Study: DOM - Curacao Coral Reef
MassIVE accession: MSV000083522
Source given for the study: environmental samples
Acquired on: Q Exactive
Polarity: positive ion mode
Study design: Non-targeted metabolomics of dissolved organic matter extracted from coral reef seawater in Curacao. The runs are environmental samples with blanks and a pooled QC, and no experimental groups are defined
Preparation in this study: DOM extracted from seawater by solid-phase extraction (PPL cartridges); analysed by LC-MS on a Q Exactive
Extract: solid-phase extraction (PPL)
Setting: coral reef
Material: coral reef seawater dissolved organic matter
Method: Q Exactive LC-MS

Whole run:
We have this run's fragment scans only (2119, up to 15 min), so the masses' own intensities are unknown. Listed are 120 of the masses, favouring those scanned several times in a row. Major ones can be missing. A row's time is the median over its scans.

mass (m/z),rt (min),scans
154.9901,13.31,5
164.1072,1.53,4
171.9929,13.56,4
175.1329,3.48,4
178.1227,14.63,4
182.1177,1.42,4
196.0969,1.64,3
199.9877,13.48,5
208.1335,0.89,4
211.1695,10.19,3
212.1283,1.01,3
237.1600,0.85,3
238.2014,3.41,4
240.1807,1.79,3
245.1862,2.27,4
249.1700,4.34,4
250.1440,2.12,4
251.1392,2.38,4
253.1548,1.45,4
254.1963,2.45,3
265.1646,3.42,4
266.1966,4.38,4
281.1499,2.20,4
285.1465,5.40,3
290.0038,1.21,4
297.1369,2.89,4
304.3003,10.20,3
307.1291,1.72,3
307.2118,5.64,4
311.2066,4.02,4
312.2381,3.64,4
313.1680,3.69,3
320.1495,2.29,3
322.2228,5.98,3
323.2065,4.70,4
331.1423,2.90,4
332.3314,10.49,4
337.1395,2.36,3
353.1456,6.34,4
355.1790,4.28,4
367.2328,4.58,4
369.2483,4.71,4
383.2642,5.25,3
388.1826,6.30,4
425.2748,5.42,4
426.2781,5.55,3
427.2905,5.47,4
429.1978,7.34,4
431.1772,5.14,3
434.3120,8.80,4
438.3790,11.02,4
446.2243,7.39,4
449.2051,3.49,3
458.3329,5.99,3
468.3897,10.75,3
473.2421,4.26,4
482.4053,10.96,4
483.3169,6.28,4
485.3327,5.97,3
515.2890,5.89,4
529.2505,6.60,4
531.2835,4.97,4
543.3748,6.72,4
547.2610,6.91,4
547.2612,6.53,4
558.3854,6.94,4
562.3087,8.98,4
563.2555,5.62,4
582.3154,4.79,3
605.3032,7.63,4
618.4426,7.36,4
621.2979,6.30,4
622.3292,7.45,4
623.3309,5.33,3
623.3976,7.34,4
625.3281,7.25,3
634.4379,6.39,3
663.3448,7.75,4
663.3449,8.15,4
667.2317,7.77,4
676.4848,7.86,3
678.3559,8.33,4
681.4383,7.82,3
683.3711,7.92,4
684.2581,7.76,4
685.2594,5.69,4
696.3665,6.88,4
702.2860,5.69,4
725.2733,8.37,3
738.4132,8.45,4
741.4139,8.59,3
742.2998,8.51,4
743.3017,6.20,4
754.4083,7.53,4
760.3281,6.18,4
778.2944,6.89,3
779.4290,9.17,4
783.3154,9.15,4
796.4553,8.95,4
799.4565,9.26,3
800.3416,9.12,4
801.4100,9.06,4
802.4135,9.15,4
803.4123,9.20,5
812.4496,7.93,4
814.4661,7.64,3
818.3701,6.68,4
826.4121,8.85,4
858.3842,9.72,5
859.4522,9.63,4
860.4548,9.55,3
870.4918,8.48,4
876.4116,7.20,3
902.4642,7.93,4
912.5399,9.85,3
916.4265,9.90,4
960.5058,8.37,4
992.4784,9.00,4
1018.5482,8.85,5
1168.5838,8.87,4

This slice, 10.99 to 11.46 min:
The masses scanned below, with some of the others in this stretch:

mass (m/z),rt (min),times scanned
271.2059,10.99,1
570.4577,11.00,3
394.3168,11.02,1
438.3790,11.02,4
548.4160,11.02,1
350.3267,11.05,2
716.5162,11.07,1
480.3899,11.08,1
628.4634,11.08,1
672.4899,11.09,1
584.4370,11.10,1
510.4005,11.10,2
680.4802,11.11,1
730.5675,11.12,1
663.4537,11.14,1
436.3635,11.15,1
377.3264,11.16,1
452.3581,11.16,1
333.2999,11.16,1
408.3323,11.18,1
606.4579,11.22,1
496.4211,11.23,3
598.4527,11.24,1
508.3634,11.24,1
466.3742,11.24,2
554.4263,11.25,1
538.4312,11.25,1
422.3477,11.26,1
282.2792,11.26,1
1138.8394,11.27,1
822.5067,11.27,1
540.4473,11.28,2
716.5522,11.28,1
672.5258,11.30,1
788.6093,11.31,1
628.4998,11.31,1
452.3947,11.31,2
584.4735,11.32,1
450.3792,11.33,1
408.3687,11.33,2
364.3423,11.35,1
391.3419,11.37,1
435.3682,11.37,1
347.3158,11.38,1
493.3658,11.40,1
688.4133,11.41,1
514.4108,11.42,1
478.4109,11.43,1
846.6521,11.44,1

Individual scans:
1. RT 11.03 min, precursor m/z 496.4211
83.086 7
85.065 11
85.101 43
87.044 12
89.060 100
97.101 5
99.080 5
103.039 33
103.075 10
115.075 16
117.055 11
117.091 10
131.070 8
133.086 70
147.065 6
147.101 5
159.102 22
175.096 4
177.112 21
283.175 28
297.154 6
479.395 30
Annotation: Ion C26H58NO7+, likely [M+NH4]+ of C26H54O7; structure open. Likely class: Organooxygen compounds. This scan alone may not settle the call.
Peak formulas, by exact mass: m/z 83.086 C6H11+ | m/z 85.065 C5H9O+ | m/z 85.101 C6H13+ | m/z 87.044 C4H7O2+ | m/z 97.101 C7H13+ | m/z 99.080 C6H11O+ | m/z 103.039 C4H7O3+ | m/z 103.075 C5H11O2+ | m/z 115.075 C6H11O2+ | m/z 117.055 C5H9O3+ | m/z 117.091 C6H13O2+ | m/z 131.070 C6H11O3+ | m/z 147.065 C6H11O4+ | m/z 147.101 C7H15O3+ | m/z 159.102 C8H15O3+ | m/z 175.096 C8H15O4+ | m/z 283.175 C12H27O7+ | m/z 479.395 C26H55O7+ (NH3 lost)
Candidates for C26H54O7 [M+NH4]+, with the chance of each: CCCCCCCCOCC(C)OCC(C)OCC(C)OCC(C)OCC(C)OCC(C)O (in silico), p=11% | CCCCCCCCOC(C)COC(C)COC(C)COC(C)COC(C)COC(C)CO, p=5% | other, p=84%

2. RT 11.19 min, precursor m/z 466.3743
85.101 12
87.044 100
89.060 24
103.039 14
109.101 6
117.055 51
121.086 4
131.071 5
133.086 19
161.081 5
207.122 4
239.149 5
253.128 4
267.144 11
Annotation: Tentatively CCCCCCCCCCCCCOCCOCCOCCOCCOCC(=O)OC or a related isomer (C24H48O7, [M+NH4]+).
Peak formulas, by exact mass: m/z 85.101 C6H13+ | m/z 87.044 C4H7O2+ | m/z 103.039 C4H7O3+ | m/z 109.101 C8H13+ | m/z 117.055 C5H9O3+ | m/z 121.086 C5H13O3+ | m/z 131.071 C6H11O3+ | m/z 161.081 C7H13O4+ | m/z 207.122 C9H19O5+ | m/z 239.149 C10H23O6+ | m/z 253.128 C10H21O7+ | m/z 267.144 C11H23O7+
Candidates for C24H48O7 [M+NH4]+, with the chance of each: CCCCCCCCCCCCCOCCOCCOCCOCCOCC(=O)OC, p=29% | other, p=71%

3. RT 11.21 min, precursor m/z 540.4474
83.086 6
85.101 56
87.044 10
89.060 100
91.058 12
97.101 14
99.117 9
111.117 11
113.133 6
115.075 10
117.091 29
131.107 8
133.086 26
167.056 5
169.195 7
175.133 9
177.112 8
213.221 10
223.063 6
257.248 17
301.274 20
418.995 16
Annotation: Tentatively CCCCCCCCCCCCCCOCCOCCOCCOCCOCCOCCOCCO or a related isomer (C28H58O8, [M+NH4]+). Likely class: Organooxygen compounds.
Peak formulas, by exact mass: m/z 83.086 C6H11+ | m/z 85.101 C6H13+ | m/z 87.044 C4H7O2+ | m/z 97.101 C7H13+ | m/z 99.117 C7H15+ | m/z 111.117 C8H15+ | m/z 113.133 C8H17+ | m/z 115.075 C6H11O2+ | m/z 117.091 C6H13O2+ | m/z 131.107 C7H15O2+ | m/z 167.056 C5H11O6+ | m/z 169.195 C12H25+ | m/z 175.133 C9H19O3+ | m/z 213.221 C14H29O+ | m/z 257.248 C16H33O2+
Candidates for C28H58O8 [M+NH4]+, with the chance of each: CCCCCCCCCCCCCCOCCOCCOCCOCCOCCOCCOCCO, p=16% | CCCCCCCCCCCCOCC(C)OCC(C)OCCOCCOCCOCCOCCO, p=6% | other, p=78%

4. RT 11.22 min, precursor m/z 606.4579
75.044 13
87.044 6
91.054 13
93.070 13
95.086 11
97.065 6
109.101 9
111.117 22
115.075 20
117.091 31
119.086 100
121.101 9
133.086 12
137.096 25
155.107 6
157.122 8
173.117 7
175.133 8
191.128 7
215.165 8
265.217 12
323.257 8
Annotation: Ion C32H64NO9+, likely [M+NH4]+ of C32H60O9; structure open.
Peak formulas, by exact mass: m/z 75.044 C3H7O2+ | m/z 87.044 C4H7O2+ | m/z 91.054 C7H7+ | m/z 93.070 C7H9+ | m/z 95.086 C7H11+ | m/z 97.065 C6H9O+ | m/z 109.101 C8H13+ | m/z 111.117 C8H15+ | m/z 115.075 C6H11O2+ | m/z 117.091 C6H13O2+ | m/z 119.086 C9H11+ | m/z 121.101 C9H13+ | m/z 137.096 C9H13O+ | m/z 155.107 C9H15O2+ | m/z 157.122 C9H17O2+ | m/z 173.117 C9H17O3+ | m/z 175.133 C9H19O3+ | m/z 191.128 C9H19O4+ | m/z 215.165 C12H23O3+ | m/z 265.217 C17H29O2+ | m/z 323.257 C20H35O3+

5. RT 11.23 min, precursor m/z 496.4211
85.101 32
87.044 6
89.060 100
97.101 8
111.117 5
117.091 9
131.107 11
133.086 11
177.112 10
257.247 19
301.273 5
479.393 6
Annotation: Tentatively 3,6,9,12,15,18-Hexaoxadotriacontan-1-ol, CCCCCCCCCCCCCCOCCOCCOCCOCCOCCOCCO or a related isomer (C26H54O7, [M+NH4]+). Likely class: Organooxygen compounds.
Peak formulas, by exact mass: m/z 85.101 C6H13+ | m/z 87.044 C4H7O2+ | m/z 97.101 C7H13+ | m/z 111.117 C8H15+ | m/z 117.091 C6H13O2+ | m/z 131.107 C7H15O2+ | m/z 257.247 C16H33O2+ | m/z 479.393 C26H55O7+ (NH3 lost)
Candidates for C26H54O7 [M+NH4]+, with the chance of each: 3,6,9,12,15,18-Hexaoxadotriacontan-1-ol, CCCCCCCCCCCCCCOCCOCCOCCOCCOCCOCCO, p=29% | CCCCCCCCCCCCOCCOCCOCCOCCOCC(C)OCC(C)O (in silico), p=4% | other, p=67%

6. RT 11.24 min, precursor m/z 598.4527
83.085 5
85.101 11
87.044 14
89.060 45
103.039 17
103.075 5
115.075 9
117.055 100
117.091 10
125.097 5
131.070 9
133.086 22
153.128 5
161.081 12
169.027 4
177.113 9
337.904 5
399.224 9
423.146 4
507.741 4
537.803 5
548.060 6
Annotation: Ion C30H64NO10+, likely [M+NH4]+ of C30H60O10; structure open. This scan alone may not settle the call.
Peak formulas, by exact mass: m/z 83.085 C6H11+ | m/z 85.101 C6H13+ | m/z 87.044 C4H7O2+ | m/z 89.060 C4H9O2+ | m/z 103.039 C4H7O3+ | m/z 103.075 C5H11O2+ | m/z 115.075 C6H11O2+ | m/z 117.055 C5H9O3+ | m/z 117.091 C6H13O2+ | m/z 125.097 C8H13O+ | m/z 131.070 C6H11O3+ | m/z 133.086 C6H13O3+ | m/z 153.128 C10H17O+ | m/z 161.081 C7H13O4+ | m/z 177.113 C8H17O4+
Candidates for C30H60O10 [M+NH4]+, with the chance of each: CCCCCCCCCCCCCC(=O)OCCOCCOCCOCCOCCOCCOCCOCCO, p=19% | other, p=81%

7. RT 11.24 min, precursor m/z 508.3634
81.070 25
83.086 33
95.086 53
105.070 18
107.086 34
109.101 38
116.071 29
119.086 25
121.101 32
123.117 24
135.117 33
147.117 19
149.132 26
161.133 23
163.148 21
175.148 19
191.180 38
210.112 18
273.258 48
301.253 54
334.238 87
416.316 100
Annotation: Composition C29H50NO6+; not identified further.
Peak formulas, by exact mass: m/z 81.070 C6H9+ | m/z 83.086 C6H11+ | m/z 95.086 C7H11+ | m/z 105.070 C8H9+ | m/z 107.086 C8H11+ | m/z 109.101 C8H13+ | m/z 116.071 C5H10NO2+ | m/z 119.086 C9H11+ | m/z 121.101 C9H13+ | m/z 123.117 C9H15+ | m/z 135.117 C10H15+ | m/z 147.117 C11H15+ | m/z 149.132 C11H17+ | m/z 161.133 C12H17+ | m/z 163.148 C12H19+ | m/z 175.148 C13H19+ | m/z 191.180 C14H23+ | m/z 210.112 C11H16NO3+ | m/z 273.258 C20H33+ | m/z 301.253 C21H33O+ | m/z 334.238 C20H32NO3+ | m/z 416.316 C26H42NO3+ (C3H8O3 lost)

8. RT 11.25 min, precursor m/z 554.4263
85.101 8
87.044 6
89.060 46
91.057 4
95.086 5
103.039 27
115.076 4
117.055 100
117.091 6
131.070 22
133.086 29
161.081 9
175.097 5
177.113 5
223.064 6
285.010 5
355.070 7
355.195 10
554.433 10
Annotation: Likely CCCCCCCCCCCCCOCCOCCOCCOCCOCCOCCOCC(=O)OC or a close isomer (C28H56O9, [M+NH4]+). Likely class: Carboxylic acids and derivatives.
Peak formulas, by exact mass: m/z 85.101 C6H13+ | m/z 87.044 C4H7O2+ | m/z 89.060 C4H9O2+ | m/z 95.086 C7H11+ | m/z 103.039 C4H7O3+ | m/z 115.076 C6H11O2+ | m/z 117.055 C5H9O3+ | m/z 117.091 C6H13O2+ | m/z 131.070 C6H11O3+ | m/z 133.086 C6H13O3+ | m/z 161.081 C7H13O4+ | m/z 175.097 C8H15O4+ | m/z 177.113 C8H17O4+ | m/z 355.195 C15H31O9+

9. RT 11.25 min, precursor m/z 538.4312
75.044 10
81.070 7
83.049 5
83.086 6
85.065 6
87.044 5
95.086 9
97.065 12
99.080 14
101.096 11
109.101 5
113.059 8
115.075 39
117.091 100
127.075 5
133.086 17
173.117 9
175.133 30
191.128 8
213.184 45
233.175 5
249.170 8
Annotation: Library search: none. Candidate ion formulas, none certain: C28H60NO8+ 0.59. Top candidate: [M+NH4]+ of C28H56O8. Assuming C28H60NO8+: assigned product ions: 249.170 C12H25O5+, 233.175 C12H25O4+, 213.184 C13H25O2+, 191.128 C9H19O4+, 175.133 C9H19O3+, 173.117 C9H17O3+, 127.075 C7H11O2+, 117.091 C6H13O2+, 115.075 C6H11O2+, 113.059 C6H9O2+, 109.101 C8H13+, 101.096 C6H13O+, 99.080 C6H11O+, 97.065 C6H9O+, 95.086 C7H11+, 87.044 C4H7O2+, 85.065 C5H9O+, 83.086 C6H11+, 83.049 C5H7O+, 81.070 C6H9+, 75.044 C3H7O2+.

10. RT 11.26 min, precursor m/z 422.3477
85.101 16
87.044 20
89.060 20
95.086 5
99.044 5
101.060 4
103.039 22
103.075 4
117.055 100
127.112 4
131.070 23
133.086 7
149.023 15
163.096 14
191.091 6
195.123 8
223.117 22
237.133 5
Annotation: Tentatively methyl 2-[2-[2-(2-tridecoxyethoxy)ethoxy]ethoxy]acetate, CCCCCCCCCCCCCOCCOCCOCCOCC(=O)OC or a related isomer (C22H44O6, [M+NH4]+).
Peak formulas, by exact mass: m/z 85.101 C6H13+ | m/z 87.044 C4H7O2+ | m/z 95.086 C7H11+ | m/z 99.044 C5H7O2+ | m/z 101.060 C5H9O2+ | m/z 103.039 C4H7O3+ | m/z 103.075 C5H11O2+ | m/z 117.055 C5H9O3+ | m/z 127.112 C8H15O+ | m/z 131.070 C6H11O3+ | m/z 163.096 C7H15O4+ | m/z 191.091 C8H15O5+ | m/z 195.123 C8H19O5+ | m/z 223.117 C9H19O6+ | m/z 237.133 C10H21O6+

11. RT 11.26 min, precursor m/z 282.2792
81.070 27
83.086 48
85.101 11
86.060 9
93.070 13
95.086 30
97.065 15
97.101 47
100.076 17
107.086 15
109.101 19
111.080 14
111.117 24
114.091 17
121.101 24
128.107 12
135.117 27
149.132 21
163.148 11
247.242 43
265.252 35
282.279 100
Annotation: C18H35NO, seen as [M+H]+: FA 18:1 amide. Belongs to fatty acid amide.
Peak formulas, by exact mass: m/z 81.070 C6H9+ | m/z 83.086 C6H11+ | m/z 85.101 C6H13+ | m/z 86.060 C4H8NO+ | m/z 93.070 C7H9+ | m/z 95.086 C7H11+ | m/z 97.065 C6H9O+ | m/z 97.101 C7H13+ | m/z 100.076 C5H10NO+ | m/z 107.086 C8H11+ | m/z 109.101 C8H13+ | m/z 111.080 C7H11O+ | m/z 111.117 C8H15+ | m/z 114.091 C6H12NO+ | m/z 121.101 C9H13+ | m/z 128.107 C7H14NO+ | m/z 135.117 C10H15+ | m/z 149.132 C11H17+ | m/z 247.242 C18H31+ (H2O + NH3 lost) | m/z 265.252 C18H33O+ (NH3 lost) | m/z 282.279 precursor

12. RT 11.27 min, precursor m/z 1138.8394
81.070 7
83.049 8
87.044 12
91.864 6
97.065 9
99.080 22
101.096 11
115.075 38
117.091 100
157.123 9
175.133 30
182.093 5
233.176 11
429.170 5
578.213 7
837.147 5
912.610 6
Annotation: [M+NH4]+ of C57H116O20; best candidate, uncertain: CC(O)COC(C)COC(C)COC(C)COC(C)COC(C)COC(C)COC(C)COC(C)COC(C)COC(C)COC(C)COC(C)COC(C)COC(C)COC(C)COC(C)COC(C)COC(C)CO.
Peak formulas, by exact mass: m/z 81.070 C6H9+ | m/z 83.049 C5H7O+ | m/z 87.044 C4H7O2+ | m/z 97.065 C6H9O+ | m/z 99.080 C6H11O+ | m/z 101.096 C6H13O+ | m/z 115.075 C6H11O2+ | m/z 117.091 C6H13O2+ | m/z 157.123 C9H17O2+ | m/z 175.133 C9H19O3+ | m/z 233.176 C12H25O4+ | m/z 429.170 C27H25O5+
Candidates for C57H116O20 [M+NH4]+, with the chance of each: CC(O)COC(C)COC(C)COC(C)COC(C)COC(C)COC(C)COC(C)COC(C)COC(C)COC(C)COC(C)COC(C)COC(C)COC(C)COC(C)COC(C)COC(C)COC(C)CO, p=60% | other, p=40%

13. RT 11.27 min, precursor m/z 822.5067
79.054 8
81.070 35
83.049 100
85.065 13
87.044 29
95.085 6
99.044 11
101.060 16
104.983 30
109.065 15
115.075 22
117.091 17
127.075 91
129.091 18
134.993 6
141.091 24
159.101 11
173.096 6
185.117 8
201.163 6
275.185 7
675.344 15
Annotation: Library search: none. No formula scored well. Fragments with one fitting formula: 159.101 C8H15O3+, 141.091 C8H13O2+, 129.091 C7H13O2+, 127.075 C7H11O2+, 117.091 C6H13O2+, 115.075 C6H11O2+, 109.065 C7H9O+, 101.060 C5H9O2+, 99.044 C5H7O2+, 95.085 C7H11+, 87.044 C4H7O2+, 85.065 C5H9O+, 83.049 C5H7O+, 81.070 C6H9+, 79.054 C6H7+.

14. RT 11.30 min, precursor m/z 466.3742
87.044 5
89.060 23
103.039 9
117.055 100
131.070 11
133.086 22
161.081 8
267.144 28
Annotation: Tentatively CCCCCCCCCCCCCOCCOCCOCCOCCOCC(=O)OC or a related isomer (C24H48O7, [M+NH4]+). Likely class: Carboxylic acids and derivatives.
Peak formulas, by exact mass: m/z 87.044 C4H7O2+ | m/z 103.039 C4H7O3+ | m/z 117.055 C5H9O3+ | m/z 131.070 C6H11O3+ | m/z 161.081 C7H13O4+ | m/z 267.144 C11H23O7+

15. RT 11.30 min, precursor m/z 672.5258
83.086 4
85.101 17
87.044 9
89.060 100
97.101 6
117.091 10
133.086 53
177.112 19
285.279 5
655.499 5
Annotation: Ion C34H74NO11+, likely [M+NH4]+ of C34H70O11; structure open. Likely class: Organooxygen compounds.
Peak formulas, by exact mass: m/z 83.086 C6H11+ | m/z 85.101 C6H13+ | m/z 87.044 C4H7O2+ | m/z 89.060 C4H9O2+ | m/z 97.101 C7H13+ | m/z 117.091 C6H13O2+ | m/z 133.086 C6H13O3+ | m/z 177.112 C8H17O4+ | m/z 285.279 C18H37O2+ | m/z 655.499 C34H71O11+ (NH3 lost)
Candidates for C34H70O11 [M+NH4]+, with the chance of each: CCCCCCCCCCCCCCOCCOCCOCCOCCOCCOCCOCCOCCOCCOCCO, p=50% | other, p=50%

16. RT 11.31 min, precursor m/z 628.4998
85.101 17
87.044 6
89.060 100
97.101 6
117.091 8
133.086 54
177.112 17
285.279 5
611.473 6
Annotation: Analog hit: Polidocanol | CCCCCCCCCCCCOCCOCCOCCOCCOCCOCCOCCOCCOCCO | [M+NH4]+ | delta +28.0313 | +C2H4. Ion C32H70NO10+, neutral C32H66O10. Reads as C2H4 more (chain two carbons longer, or two methyls).
Peak formulas, by exact mass: m/z 85.101 C6H13+ | m/z 87.044 C4H7O2+ | m/z 89.060 C4H9O2+ | m/z 97.101 C7H13+ | m/z 117.091 C6H13O2+ | m/z 133.086 C6H13O3+ | m/z 177.112 C8H17O4+ | m/z 285.279 C18H37O2+ | m/z 611.473 C32H67O10+ (NH3 lost)

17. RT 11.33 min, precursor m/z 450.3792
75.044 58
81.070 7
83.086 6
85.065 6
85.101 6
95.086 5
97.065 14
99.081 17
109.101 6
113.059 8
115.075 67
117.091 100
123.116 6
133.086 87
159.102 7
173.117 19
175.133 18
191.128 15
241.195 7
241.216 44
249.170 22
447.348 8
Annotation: Ion C24H52NO6+, likely [M+NH4]+ of C24H48O6; structure open.
Peak formulas, by exact mass: m/z 75.044 C3H7O2+ | m/z 81.070 C6H9+ | m/z 83.086 C6H11+ | m/z 85.065 C5H9O+ | m/z 85.101 C6H13+ | m/z 95.086 C7H11+ | m/z 97.065 C6H9O+ | m/z 99.081 C6H11O+ | m/z 109.101 C8H13+ | m/z 113.059 C6H9O2+ | m/z 115.075 C6H11O2+ | m/z 117.091 C6H13O2+ | m/z 123.116 C9H15+ | m/z 159.102 C8H15O3+ | m/z 173.117 C9H17O3+ | m/z 175.133 C9H19O3+ | m/z 191.128 C9H19O4+ | m/z 241.195 C18H25+ | m/z 241.216 C15H29O2+ | m/z 249.170 C12H25O5+

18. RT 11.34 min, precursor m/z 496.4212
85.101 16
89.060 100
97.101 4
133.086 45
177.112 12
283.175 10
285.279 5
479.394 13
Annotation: Tentatively 3,6,9,12,15,18-Hexaoxadotriacontan-1-ol, CCCCCCCCCCCCCCOCCOCCOCCOCCOCCOCCO or a related isomer (C26H54O7, [M+NH4]+). Likely class: Organooxygen compounds.
Peak formulas, by exact mass: m/z 85.101 C6H13+ | m/z 97.101 C7H13+ | m/z 283.175 C12H27O7+ | m/z 479.394 C26H55O7+ (NH3 lost)

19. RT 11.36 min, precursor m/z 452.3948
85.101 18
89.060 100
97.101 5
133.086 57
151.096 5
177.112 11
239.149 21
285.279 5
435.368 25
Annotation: Likely CCCCCCCCCCCCCCOCCOCCOCCOCCOCCO or a close isomer (C24H50O6, [M+NH4]+). Likely class: Organooxygen compounds.
Peak formulas, by exact mass: m/z 85.101 C6H13+ | m/z 97.101 C7H13+ | m/z 151.096 C6H15O4+ | m/z 239.149 C10H23O6+ | m/z 435.368 C24H51O6+ (NH3 lost)

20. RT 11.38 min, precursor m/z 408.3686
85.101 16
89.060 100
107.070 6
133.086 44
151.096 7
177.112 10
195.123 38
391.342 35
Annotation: Tentatively 2-[2-[2-(2-tetradecoxyethoxy)ethoxy]ethoxy]ethanol, CCCCCCCCCCCCCCOCCOCCOCCOCCO or a related isomer (C22H46O5, [M+NH4]+). Likely class: Organooxygen compounds.
Peak formulas, by exact mass: m/z 85.101 C6H13+ | m/z 107.070 C4H11O3+ | m/z 151.096 C6H15O4+ | m/z 195.123 C8H19O5+ | m/z 391.342 C22H47O5+ (NH3 lost)

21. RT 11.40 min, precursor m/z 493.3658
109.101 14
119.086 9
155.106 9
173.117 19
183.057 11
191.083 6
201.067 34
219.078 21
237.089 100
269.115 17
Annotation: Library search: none. Candidate ion formulas, none certain: C26H54O6P+ 0.78. Top candidate: [M+H]+ of C26H53O6P. Assuming C26H54O6P+: assigned ions: 269.115 C10H22O6P+, 237.089 C9H18O5P+, 219.078 C9H16O4P+, 201.067 C9H14O3P+, 191.083 C8H16O3P+, 173.117 C9H17O3+, 155.106 C9H15O2+, 119.086 C9H11+, 109.101 C8H13+.

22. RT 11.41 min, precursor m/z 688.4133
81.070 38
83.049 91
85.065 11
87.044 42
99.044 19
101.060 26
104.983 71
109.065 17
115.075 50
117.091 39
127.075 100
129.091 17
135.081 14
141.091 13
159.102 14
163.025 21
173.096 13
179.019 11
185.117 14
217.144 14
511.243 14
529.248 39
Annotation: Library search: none. No formula scored well. Fragments with one fitting formula: 159.102 C8H15O3+, 141.091 C8H13O2+, 135.081 C9H11O+, 129.091 C7H13O2+, 127.075 C7H11O2+, 117.091 C6H13O2+, 115.075 C6H11O2+, 109.065 C7H9O+, 101.060 C5H9O2+, 99.044 C5H7O2+, 87.044 C4H7O2+, 85.065 C5H9O+, 83.049 C5H7O+, 81.070 C6H9+.

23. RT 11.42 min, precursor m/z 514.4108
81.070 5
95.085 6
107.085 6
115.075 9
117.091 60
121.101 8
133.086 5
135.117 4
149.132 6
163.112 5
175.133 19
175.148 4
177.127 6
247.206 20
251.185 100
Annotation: Best ion formula, uncertain: C29H56NO6+.
Peak formulas, by exact mass: m/z 81.070 C6H9+ | m/z 95.085 C7H11+ | m/z 107.085 C8H11+ | m/z 115.075 C6H11O2+ | m/z 117.091 C6H13O2+ | m/z 121.101 C9H13+ | m/z 135.117 C10H15+ | m/z 149.132 C11H17+ | m/z 163.112 C11H15O+ | m/z 175.133 C9H19O3+ | m/z 175.148 C13H19+ | m/z 177.127 C12H17O+ | m/z 247.206 C17H27O+ | m/z 251.185 C12H27O5+

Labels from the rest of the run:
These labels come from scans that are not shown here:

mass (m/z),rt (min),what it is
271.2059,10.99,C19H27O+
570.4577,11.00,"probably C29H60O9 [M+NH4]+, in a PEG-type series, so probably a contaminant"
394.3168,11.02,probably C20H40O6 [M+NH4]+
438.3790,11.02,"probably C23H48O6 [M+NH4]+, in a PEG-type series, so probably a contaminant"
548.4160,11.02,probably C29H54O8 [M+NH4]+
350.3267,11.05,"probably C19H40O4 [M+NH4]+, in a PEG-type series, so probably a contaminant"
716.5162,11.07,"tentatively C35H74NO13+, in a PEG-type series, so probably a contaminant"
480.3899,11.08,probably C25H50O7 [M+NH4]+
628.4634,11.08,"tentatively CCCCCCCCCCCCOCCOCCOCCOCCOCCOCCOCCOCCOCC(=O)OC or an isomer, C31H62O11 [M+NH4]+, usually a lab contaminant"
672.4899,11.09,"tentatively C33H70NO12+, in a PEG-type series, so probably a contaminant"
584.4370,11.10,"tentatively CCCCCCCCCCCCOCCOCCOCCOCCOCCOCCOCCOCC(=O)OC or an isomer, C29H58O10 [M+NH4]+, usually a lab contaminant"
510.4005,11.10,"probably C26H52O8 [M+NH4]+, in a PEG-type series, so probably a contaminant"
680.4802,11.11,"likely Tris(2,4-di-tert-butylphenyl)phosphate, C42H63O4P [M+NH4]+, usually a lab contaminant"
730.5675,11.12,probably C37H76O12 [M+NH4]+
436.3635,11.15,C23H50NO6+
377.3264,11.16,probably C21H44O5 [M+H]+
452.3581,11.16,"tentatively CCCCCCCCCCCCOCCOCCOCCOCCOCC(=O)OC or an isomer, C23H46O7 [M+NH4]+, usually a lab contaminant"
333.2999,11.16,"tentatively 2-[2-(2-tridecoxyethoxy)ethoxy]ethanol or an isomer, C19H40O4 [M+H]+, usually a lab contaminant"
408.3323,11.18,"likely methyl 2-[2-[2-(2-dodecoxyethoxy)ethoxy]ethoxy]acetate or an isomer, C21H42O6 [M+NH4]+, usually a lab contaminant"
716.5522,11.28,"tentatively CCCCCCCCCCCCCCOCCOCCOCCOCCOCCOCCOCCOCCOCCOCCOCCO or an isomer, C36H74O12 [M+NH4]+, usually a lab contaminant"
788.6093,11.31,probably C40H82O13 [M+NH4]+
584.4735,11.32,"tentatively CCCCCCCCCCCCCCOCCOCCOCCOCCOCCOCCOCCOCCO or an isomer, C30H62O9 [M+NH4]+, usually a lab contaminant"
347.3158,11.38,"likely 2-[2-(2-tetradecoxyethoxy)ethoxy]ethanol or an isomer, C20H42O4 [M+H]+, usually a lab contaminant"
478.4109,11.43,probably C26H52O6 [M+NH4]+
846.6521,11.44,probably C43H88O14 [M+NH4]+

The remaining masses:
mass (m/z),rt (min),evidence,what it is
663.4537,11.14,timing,"probably [M+H]+ of the molecule that gives 680.4802 (likely Tris(2,4-di-tert-butylphenyl)phosphate), usually a lab contaminant"
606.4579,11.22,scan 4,probably C32H60O9 [M+NH4]+
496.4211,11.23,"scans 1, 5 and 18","tentatively 3,6,9,12,15,18-Hexaoxadotriacontan-1-ol or an isomer, C26H54O7 [M+NH4]+, usually a lab contaminant"
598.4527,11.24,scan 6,"probably C30H60O10 [M+NH4]+, in a PEG-type series, so probably a contaminant"
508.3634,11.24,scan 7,C29H50NO6+
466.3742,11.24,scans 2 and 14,"tentatively CCCCCCCCCCCCCOCCOCCOCCOCCOCC(=O)OC or an isomer, C24H48O7 [M+NH4]+, usually a lab contaminant"
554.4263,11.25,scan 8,"likely CCCCCCCCCCCCCOCCOCCOCCOCCOCCOCCOCC(=O)OC or an isomer, C28H56O9 [M+NH4]+, usually a lab contaminant"
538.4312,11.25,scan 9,not assigned
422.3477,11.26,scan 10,"tentatively methyl 2-[2-[2-(2-tridecoxyethoxy)ethoxy]ethoxy]acetate or an isomer, C22H44O6 [M+NH4]+, usually a lab contaminant"
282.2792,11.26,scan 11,"putatively FA 18:1 amide, C18H35NO [M+H]+, usually a lab contaminant"
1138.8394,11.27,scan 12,"tentatively CC(O)COC(C)COC(C)COC(C)COC(C)COC(C)COC(C)COC(C)COC(C)COC(C)COC(C)COC(C)COC(C)COC(C)COC(C)COC(C)COC(C)COC(C)COC(C)CO, C57H116O20 [M+NH4]+, usually a lab contaminant"
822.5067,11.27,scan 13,not assigned
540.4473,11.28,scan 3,"tentatively CCCCCCCCCCCCCCOCCOCCOCCOCCOCCOCCOCCO or an isomer, C28H58O8 [M+NH4]+, usually a lab contaminant"
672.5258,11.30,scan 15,"probably C34H70O11 [M+NH4]+, in a PEG-type series, so probably a contaminant"
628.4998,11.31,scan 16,"probably C32H66O10 [M+NH4]+, in a PEG-type series, so probably a contaminant"
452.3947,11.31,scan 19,"likely CCCCCCCCCCCCCCOCCOCCOCCOCCOCCO or an isomer, C24H50O6 [M+NH4]+, usually a lab contaminant"
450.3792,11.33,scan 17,probably C24H48O6 [M+NH4]+
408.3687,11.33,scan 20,"tentatively 2-[2-[2-(2-tetradecoxyethoxy)ethoxy]ethoxy]ethanol or an isomer, C22H46O5 [M+NH4]+, usually a lab contaminant"
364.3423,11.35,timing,"probably [M+NH4]+ of the molecule that gives 347.3158 (likely 2-[2-(2-tetradecoxyethoxy)ethoxy]ethanol or an isomer), usually a lab contaminant"
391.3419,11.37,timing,"probably [M+H]+ of the molecule that gives 408.3687 (C22H46O5), usually a lab contaminant"
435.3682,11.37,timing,"probably [M+H]+ of the molecule that gives 452.3947 (likely CCCCCCCCCCCCCCOCCOCCOCCOCCOCCO or an isomer), usually a lab contaminant"
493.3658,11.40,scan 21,not assigned
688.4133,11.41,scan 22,not assigned
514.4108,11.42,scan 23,tentatively C29H56NO6+

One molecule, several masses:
- At 11.11 min, 2 masses probably come from one molecule, likely Tris(2,4-di-tert-butylphenyl)phosphate (C42H63O4P), usually a lab contaminant: 680.4802 [M+NH4]+ and 663.4537 [M+H]+.
- At 11.31 min, 2 masses probably come from one molecule, likely CCCCCCCCCCCCCCOCCOCCOCCOCCOCCO or an isomer (C24H50O6), usually a lab contaminant: 452.3947 [M+NH4]+ and 435.3682 [M+H]+.
- At 11.33 min, 2 masses probably come from one molecule, tentatively 2-[2-[2-(2-tetradecoxyethoxy)ethoxy]ethoxy]ethanol or an isomer (C22H46O5), usually a lab contaminant: 408.3687 [M+NH4]+ and 391.3419 [M+H]+.
- At 11.38 min, 2 masses probably come from one molecule, likely 2-[2-(2-tetradecoxyethoxy)ethoxy]ethanol or an isomer (C20H42O4), usually a lab contaminant: 347.3158 [M+H]+ and 364.3423 [M+NH4]+.